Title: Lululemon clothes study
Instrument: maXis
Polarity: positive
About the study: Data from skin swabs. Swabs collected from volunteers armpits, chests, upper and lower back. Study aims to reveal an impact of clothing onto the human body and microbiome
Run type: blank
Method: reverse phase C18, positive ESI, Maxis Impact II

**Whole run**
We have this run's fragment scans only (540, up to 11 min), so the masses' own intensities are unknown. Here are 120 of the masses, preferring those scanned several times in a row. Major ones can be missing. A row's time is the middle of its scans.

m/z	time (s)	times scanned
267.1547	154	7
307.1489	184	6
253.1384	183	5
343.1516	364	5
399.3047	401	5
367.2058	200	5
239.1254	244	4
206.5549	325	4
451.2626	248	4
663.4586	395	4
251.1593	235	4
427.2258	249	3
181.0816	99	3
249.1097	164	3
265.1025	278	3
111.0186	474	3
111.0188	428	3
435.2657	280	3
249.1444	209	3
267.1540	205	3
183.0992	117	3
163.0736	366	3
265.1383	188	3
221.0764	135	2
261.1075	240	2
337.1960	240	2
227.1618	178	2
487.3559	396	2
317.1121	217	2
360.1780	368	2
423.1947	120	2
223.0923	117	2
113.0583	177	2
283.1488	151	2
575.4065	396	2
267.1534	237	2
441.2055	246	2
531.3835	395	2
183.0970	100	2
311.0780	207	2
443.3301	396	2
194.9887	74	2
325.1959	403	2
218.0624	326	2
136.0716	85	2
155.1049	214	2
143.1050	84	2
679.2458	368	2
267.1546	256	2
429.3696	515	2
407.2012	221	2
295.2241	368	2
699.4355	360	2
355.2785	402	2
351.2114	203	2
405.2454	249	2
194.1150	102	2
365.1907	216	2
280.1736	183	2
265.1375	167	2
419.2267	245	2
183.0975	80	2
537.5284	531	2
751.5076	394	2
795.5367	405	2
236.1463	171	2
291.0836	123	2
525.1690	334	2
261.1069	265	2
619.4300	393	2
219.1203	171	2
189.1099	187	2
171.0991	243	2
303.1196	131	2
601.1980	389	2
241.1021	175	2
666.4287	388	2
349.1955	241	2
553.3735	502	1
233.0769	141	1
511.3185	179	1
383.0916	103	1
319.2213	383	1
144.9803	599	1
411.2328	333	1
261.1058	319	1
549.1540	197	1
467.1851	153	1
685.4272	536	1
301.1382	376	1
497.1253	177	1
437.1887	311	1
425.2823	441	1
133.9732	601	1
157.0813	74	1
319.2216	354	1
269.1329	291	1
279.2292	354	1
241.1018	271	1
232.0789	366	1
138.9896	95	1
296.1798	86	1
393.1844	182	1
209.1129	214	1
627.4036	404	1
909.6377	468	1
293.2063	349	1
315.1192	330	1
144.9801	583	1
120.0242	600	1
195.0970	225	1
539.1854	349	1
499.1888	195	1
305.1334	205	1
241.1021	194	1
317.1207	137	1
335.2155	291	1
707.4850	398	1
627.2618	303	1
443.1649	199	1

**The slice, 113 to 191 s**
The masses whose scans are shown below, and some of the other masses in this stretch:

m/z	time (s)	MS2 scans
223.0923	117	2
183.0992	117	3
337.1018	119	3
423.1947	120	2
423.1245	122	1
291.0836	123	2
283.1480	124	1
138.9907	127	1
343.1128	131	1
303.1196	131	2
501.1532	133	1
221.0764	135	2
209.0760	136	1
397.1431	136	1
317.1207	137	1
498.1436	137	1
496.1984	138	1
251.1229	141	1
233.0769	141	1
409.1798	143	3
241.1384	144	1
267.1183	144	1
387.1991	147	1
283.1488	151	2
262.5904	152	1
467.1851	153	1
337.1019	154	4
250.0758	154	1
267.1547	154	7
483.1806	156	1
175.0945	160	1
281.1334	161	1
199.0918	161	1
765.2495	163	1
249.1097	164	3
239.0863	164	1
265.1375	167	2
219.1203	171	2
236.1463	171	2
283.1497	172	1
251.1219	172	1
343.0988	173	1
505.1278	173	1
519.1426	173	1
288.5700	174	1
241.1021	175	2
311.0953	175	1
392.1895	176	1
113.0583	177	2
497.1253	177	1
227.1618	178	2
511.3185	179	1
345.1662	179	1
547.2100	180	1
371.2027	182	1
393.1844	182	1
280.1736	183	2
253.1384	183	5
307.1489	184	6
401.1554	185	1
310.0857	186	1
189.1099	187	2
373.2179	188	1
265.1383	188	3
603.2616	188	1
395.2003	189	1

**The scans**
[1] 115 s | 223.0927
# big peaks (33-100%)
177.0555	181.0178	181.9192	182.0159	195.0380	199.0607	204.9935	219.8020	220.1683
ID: Ion formula probably C10H16NaO4+. This scan alone may not settle the call.

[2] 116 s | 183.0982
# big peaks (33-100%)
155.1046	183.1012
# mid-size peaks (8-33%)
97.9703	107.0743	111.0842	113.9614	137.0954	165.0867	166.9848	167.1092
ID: Ion formula probably C6H11N6O+. This scan alone may not settle the call. Some main peaks are unassigned, so the spectrum may be mixed.

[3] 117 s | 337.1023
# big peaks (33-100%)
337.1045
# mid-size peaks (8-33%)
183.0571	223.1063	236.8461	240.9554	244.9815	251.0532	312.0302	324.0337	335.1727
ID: Ion formula probably C18H18NaO5+. Another ion of the same compound would help confirm this. Some main peaks are unassigned, so the spectrum may be mixed.

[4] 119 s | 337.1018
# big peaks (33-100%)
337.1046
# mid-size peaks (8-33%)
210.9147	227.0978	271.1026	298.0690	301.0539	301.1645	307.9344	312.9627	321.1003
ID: The ion is C18H18NaO5+. Another ion of the same compound would help confirm this.

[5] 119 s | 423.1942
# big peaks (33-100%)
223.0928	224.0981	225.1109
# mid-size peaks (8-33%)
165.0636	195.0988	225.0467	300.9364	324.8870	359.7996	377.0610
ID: Ion formula probably C20H32NaO8+. This scan alone may not settle the call. Some main peaks are unassigned, so the spectrum may be mixed.

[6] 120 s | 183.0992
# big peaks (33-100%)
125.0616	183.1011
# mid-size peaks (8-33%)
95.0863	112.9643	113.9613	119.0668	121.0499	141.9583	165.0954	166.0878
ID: The ion is C10H15O3+. This scan alone may not settle the call. Some main peaks are unassigned, so the spectrum may be mixed.

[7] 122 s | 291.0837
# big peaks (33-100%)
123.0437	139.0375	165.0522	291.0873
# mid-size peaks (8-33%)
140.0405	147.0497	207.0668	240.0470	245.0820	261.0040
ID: Likely formula C15H14O6 ([M+H]+, ion C15H15O6+). (p = 0.72).
Peak assignments:
123.0437 C7H7O2+ (C8H8O4 lost)
139.0375 C7H7O3+ (C8H8O3 lost)
207.0668 C11H11O4+ (C4H4O2 lost)
245.0820 C14H13O4+ (CH2O2 lost)
291.0873 C15H15O6+ (precursor)
Possible structures for C15H14O6 [M+H]+ (probability):
epicatechin, Oc1cc(O)c2c(c1)OC(c1ccc(O)c(O)c1)C(O)C2 (19%)
O=C1C=CC(C2Oc3cc(O)cc(O)c3CC2O)CC1=O (6%)
Oc1cc(C2Oc3cccc(O)c3CC2O)cc(O)c1O (3%)
none of these (72%)

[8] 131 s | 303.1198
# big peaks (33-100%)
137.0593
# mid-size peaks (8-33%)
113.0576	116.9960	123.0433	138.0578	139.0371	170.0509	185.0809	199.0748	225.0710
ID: Ion formula probably C15H20NaO5+. (p = 0.70).
Peak assignments:
113.0576 C4H10NaO2+ (C11H10O3 lost)
139.0371 C5H8NaO3+ (C10H12O2 lost)
185.0809 C9H13O4+ (C6H7NaO lost)
225.0710 C9H14NaO5+ (C6H6 lost)

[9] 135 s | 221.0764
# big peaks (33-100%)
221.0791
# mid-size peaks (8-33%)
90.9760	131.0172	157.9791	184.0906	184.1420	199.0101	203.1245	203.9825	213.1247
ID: Ion formula probably C10H14NaO4+. Another ion of the same compound would help confirm this. Some main peaks are unassigned, so the spectrum may be mixed.

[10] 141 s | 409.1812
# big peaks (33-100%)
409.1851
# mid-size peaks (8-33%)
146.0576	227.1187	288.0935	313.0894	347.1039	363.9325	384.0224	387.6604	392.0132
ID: Ion formula probably C19H30NaO8+. Another ion of the same compound would help confirm this.

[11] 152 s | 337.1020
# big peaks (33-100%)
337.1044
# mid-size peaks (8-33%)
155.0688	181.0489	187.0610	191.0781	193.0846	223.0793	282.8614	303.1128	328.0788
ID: Ion formula probably C18H18NaO5+. Another ion of the same compound would help confirm this.

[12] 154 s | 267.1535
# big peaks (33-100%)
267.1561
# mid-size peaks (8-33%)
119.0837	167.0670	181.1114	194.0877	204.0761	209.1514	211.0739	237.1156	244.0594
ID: Ion formula probably C13H24NaO4+. This scan alone may not settle the call.

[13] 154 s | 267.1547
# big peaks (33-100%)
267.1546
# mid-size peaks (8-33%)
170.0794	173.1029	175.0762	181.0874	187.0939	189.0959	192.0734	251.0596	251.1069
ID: Ion formula probably C13H24NaO4+. This scan alone may not settle the call.

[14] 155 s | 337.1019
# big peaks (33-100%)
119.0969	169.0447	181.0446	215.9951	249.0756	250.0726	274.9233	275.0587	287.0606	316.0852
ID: Ion formula probably C18H18NaO5+. Another ion of the same compound would help confirm this. Some main peaks are unassigned, so the spectrum may be mixed.

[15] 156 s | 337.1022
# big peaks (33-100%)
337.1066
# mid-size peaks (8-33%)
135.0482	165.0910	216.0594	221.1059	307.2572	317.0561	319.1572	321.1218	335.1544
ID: Ion formula probably C18H18NaO5+. Another ion of the same compound would help confirm this.

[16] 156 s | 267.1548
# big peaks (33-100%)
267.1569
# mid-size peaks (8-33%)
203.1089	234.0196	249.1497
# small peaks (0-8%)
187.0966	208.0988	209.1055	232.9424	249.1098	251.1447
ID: Ion formula probably C13H24NaO4+. This scan alone may not settle the call.

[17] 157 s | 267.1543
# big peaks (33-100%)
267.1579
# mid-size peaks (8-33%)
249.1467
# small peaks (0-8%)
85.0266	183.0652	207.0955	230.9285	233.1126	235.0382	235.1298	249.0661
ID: Ion formula probably C13H24NaO4+. This scan alone may not settle the call.

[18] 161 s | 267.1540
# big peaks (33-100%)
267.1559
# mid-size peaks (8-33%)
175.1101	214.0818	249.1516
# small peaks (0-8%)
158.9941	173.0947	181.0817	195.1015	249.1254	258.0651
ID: The ion is C13H24NaO4+. This scan alone may not settle the call.

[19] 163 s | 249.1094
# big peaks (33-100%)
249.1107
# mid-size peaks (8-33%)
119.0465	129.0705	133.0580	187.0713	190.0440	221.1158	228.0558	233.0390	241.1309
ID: Ion formula probably C14H17O4+. This scan alone may not settle the call.

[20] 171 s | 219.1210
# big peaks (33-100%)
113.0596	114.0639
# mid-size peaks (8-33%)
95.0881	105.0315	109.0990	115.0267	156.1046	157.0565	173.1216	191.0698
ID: The ion is C10H19O5+. This scan alone may not settle the call. Some main peaks are unassigned, so the spectrum may be mixed.

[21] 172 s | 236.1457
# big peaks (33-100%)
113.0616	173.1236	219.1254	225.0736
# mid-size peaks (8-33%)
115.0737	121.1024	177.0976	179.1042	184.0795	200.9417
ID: Small ions: 121.1024 C9H13+.

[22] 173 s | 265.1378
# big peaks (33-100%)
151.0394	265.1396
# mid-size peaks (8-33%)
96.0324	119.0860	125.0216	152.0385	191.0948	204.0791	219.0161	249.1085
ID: Ion formula probably C13H22NaO4+. Another ion of the same compound would help confirm this. Some main peaks are unassigned, so the spectrum may be mixed.

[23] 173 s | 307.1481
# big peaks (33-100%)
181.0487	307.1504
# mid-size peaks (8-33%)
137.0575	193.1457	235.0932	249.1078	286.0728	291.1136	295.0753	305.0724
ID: Ion formula probably C15H24NaO5+. Another ion of the same compound would help confirm this.

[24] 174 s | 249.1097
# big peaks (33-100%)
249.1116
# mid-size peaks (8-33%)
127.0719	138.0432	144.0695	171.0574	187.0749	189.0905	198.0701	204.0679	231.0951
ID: Ion formula probably C14H17O4+. This scan alone may not settle the call.

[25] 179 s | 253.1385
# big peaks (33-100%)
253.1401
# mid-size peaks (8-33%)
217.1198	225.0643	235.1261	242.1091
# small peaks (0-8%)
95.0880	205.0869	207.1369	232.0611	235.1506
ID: Ion formula probably C12H22NaO4+. This scan alone may not settle the call.

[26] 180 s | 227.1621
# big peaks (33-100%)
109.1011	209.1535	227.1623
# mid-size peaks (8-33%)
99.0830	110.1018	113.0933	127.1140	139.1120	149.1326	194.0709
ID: The ion is C13H23O3+. This scan alone may not settle the call. Some main peaks are unassigned, so the spectrum may be mixed.

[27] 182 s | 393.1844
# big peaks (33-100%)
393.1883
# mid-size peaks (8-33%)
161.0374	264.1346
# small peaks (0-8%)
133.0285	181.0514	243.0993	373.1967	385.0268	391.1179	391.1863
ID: Ion formula probably C19H30NaO7+. Another ion of the same compound would help confirm this.

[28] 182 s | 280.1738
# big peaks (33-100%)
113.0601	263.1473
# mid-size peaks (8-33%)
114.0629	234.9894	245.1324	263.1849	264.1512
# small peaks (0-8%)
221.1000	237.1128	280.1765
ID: Ion formula probably C12H26NO6+. This scan alone may not settle the call. (p = 0.75).
Peak assignments:
113.0601 C6H9O2+
221.1000 C9H17O6+ (C3H9N lost)
263.1473 C12H23O6+ (NH3 lost)
280.1765 C12H26NO6+ (precursor)

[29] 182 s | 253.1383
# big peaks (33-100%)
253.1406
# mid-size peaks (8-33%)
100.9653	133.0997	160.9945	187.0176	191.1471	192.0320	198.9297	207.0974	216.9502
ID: Ion formula probably C12H22NaO4+. This scan alone may not settle the call. Some main peaks are unassigned, so the spectrum may be mixed.

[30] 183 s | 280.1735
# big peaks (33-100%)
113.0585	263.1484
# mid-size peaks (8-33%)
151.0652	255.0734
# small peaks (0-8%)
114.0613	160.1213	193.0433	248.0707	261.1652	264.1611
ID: Ion formula probably C12H26NO6+. This scan alone may not settle the call. (p = 0.75).
Peak assignments:
113.0585 C6H9O2+
263.1484 C12H23O6+ (NH3 lost)

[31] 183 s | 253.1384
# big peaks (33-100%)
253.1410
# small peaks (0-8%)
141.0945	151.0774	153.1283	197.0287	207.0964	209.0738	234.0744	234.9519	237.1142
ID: Ion formula probably C12H22NaO4+. This scan alone may not settle the call.

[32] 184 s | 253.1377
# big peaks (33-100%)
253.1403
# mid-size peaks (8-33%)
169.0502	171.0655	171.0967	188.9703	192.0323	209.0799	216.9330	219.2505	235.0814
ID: Ion formula probably C12H22NaO4+. This scan alone may not settle the call.

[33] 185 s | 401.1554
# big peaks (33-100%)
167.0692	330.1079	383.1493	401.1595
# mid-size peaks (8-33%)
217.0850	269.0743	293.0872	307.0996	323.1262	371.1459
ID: Ion formula probably C22H25O7+. This scan alone may not settle the call. (p = 0.82).
Peak assignments:
167.0692 C9H11O3+
217.0850 C13H13O3+ (C9H12O4 lost)
307.0996 C19H15O4+
323.1262 C20H19O4+ (C2H6O3 lost)
371.1459 C21H23O6+ (CH2O lost)
383.1493 C22H23O6+ (H2O lost)
401.1595 C22H25O7+ (precursor)

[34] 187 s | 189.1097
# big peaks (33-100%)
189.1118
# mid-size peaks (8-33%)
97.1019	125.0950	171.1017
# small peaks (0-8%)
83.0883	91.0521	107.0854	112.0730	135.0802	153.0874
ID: [M+H]+ of C9H16O4; best candidate, uncertain: Azelaic acid, O=C(O)CCCCCCCC(=O)O. (p = 0.65). Likely class: Fatty Acyls.
Peak assignments:
97.1019 C7H13+ (C2H4O4 lost)
107.0854 C8H11+
125.0950 C8H13O+ (CH2O2 + H2O lost)
135.0802 C9H11O+ (3 H2O lost)
171.1017 C9H15O3+ (H2O lost)
189.1118 C9H17O4+ (precursor)
Possible structures for C9H16O4 [M+H]+ (probability):
Azelaic acid, O=C(O)CCCCCCCC(=O)O (65%)
none of these (35%)

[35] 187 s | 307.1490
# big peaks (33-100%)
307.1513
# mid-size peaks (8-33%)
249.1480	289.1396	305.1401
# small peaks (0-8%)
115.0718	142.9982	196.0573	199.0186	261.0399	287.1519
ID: Ion formula probably C15H24NaO5+. Another ion of the same compound would help confirm this.

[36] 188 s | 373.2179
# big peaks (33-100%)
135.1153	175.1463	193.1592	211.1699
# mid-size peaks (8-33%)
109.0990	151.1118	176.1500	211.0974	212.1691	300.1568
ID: Likely formula C19H32O7 ([M+H]+, ion C19H33O7+). This scan alone may not settle the call. (p = 0.80).
Peak assignments:
135.1153 C10H15+
151.1118 C10H15O+
175.1463 C13H19+ (C6H14O7 lost)
193.1592 C13H21O+ (C6H12O6 lost)
211.0974 C11H15O4+ (C8H18O3 lost)
211.1699 C13H23O2+ (C6H10O5 lost)

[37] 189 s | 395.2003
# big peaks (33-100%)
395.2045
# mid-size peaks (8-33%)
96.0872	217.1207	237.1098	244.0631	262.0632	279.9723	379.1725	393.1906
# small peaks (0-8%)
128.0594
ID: Elutes with scan 36, and the two masses fit one molecule, C19H32O7, as [M+H]+ there and [M+Na]+ here. That would make the ion C19H32NaO7+.

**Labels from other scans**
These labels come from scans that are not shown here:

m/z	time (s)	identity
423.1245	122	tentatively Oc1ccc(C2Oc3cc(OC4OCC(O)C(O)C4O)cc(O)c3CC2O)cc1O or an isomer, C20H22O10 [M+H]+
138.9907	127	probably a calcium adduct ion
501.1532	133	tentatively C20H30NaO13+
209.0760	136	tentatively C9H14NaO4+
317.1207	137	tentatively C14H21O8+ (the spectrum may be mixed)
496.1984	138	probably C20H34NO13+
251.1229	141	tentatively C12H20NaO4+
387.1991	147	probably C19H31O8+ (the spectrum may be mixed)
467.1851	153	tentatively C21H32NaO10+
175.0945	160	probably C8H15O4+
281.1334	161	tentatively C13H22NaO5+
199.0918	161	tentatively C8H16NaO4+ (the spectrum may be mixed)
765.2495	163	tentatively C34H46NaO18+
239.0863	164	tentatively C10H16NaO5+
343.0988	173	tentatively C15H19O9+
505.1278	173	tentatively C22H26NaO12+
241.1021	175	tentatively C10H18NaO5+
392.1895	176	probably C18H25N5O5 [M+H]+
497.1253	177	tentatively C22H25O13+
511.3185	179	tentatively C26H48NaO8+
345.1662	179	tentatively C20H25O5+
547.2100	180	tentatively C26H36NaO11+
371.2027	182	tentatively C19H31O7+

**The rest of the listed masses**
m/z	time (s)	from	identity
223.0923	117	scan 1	tentatively C10H16NaO4+
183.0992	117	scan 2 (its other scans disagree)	tentatively C6H11N6O+ (the spectrum may be mixed)
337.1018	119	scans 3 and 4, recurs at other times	tentatively C18H18NaO5+ (the spectrum may be mixed) (perhaps background, or a peak's tail)
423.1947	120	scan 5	tentatively C20H32NaO8+ (the spectrum may be mixed)
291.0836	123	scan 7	probably C15H14O6 [M+H]+
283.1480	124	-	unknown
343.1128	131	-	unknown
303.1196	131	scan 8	tentatively C15H20NaO5+
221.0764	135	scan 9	tentatively C10H14NaO4+ (the spectrum may be mixed)
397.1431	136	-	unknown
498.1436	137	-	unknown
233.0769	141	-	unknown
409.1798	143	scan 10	tentatively C19H30NaO8+
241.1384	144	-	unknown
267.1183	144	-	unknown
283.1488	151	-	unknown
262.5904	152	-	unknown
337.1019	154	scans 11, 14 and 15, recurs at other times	tentatively C18H18NaO5+ (perhaps background, or a peak's tail)
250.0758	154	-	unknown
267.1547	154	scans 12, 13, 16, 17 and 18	tentatively C13H24NaO4+
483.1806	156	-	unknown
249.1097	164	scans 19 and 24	tentatively C14H17O4+
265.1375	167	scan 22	tentatively C13H22NaO4+ (the spectrum may be mixed)
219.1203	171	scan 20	probably C10H19O5+ (the spectrum may be mixed)
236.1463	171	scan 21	unknown
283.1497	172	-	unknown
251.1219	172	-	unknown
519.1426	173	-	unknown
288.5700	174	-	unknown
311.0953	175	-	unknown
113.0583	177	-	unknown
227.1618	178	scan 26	probably C13H23O3+ (the spectrum may be mixed)
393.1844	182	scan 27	tentatively C19H30NaO7+
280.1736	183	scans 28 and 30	tentatively C12H26NO6+
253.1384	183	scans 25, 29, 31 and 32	tentatively C12H22NaO4+
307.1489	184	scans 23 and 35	tentatively C15H24NaO5+
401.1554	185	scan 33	tentatively C22H25O7+
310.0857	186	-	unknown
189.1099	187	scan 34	tentatively Azelaic acid, C9H16O4 [M+H]+
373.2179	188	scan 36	probably C19H32O7 [M+H]+
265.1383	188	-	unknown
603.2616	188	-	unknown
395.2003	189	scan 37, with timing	probably [M+Na]+ of the molecule that gives 373.2179 (C19H32O7)

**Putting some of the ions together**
- At 188 s, 2 masses probably come from one molecule, C19H32O7: 373.2179 [M+H]+ and 395.2003 [M+Na]+.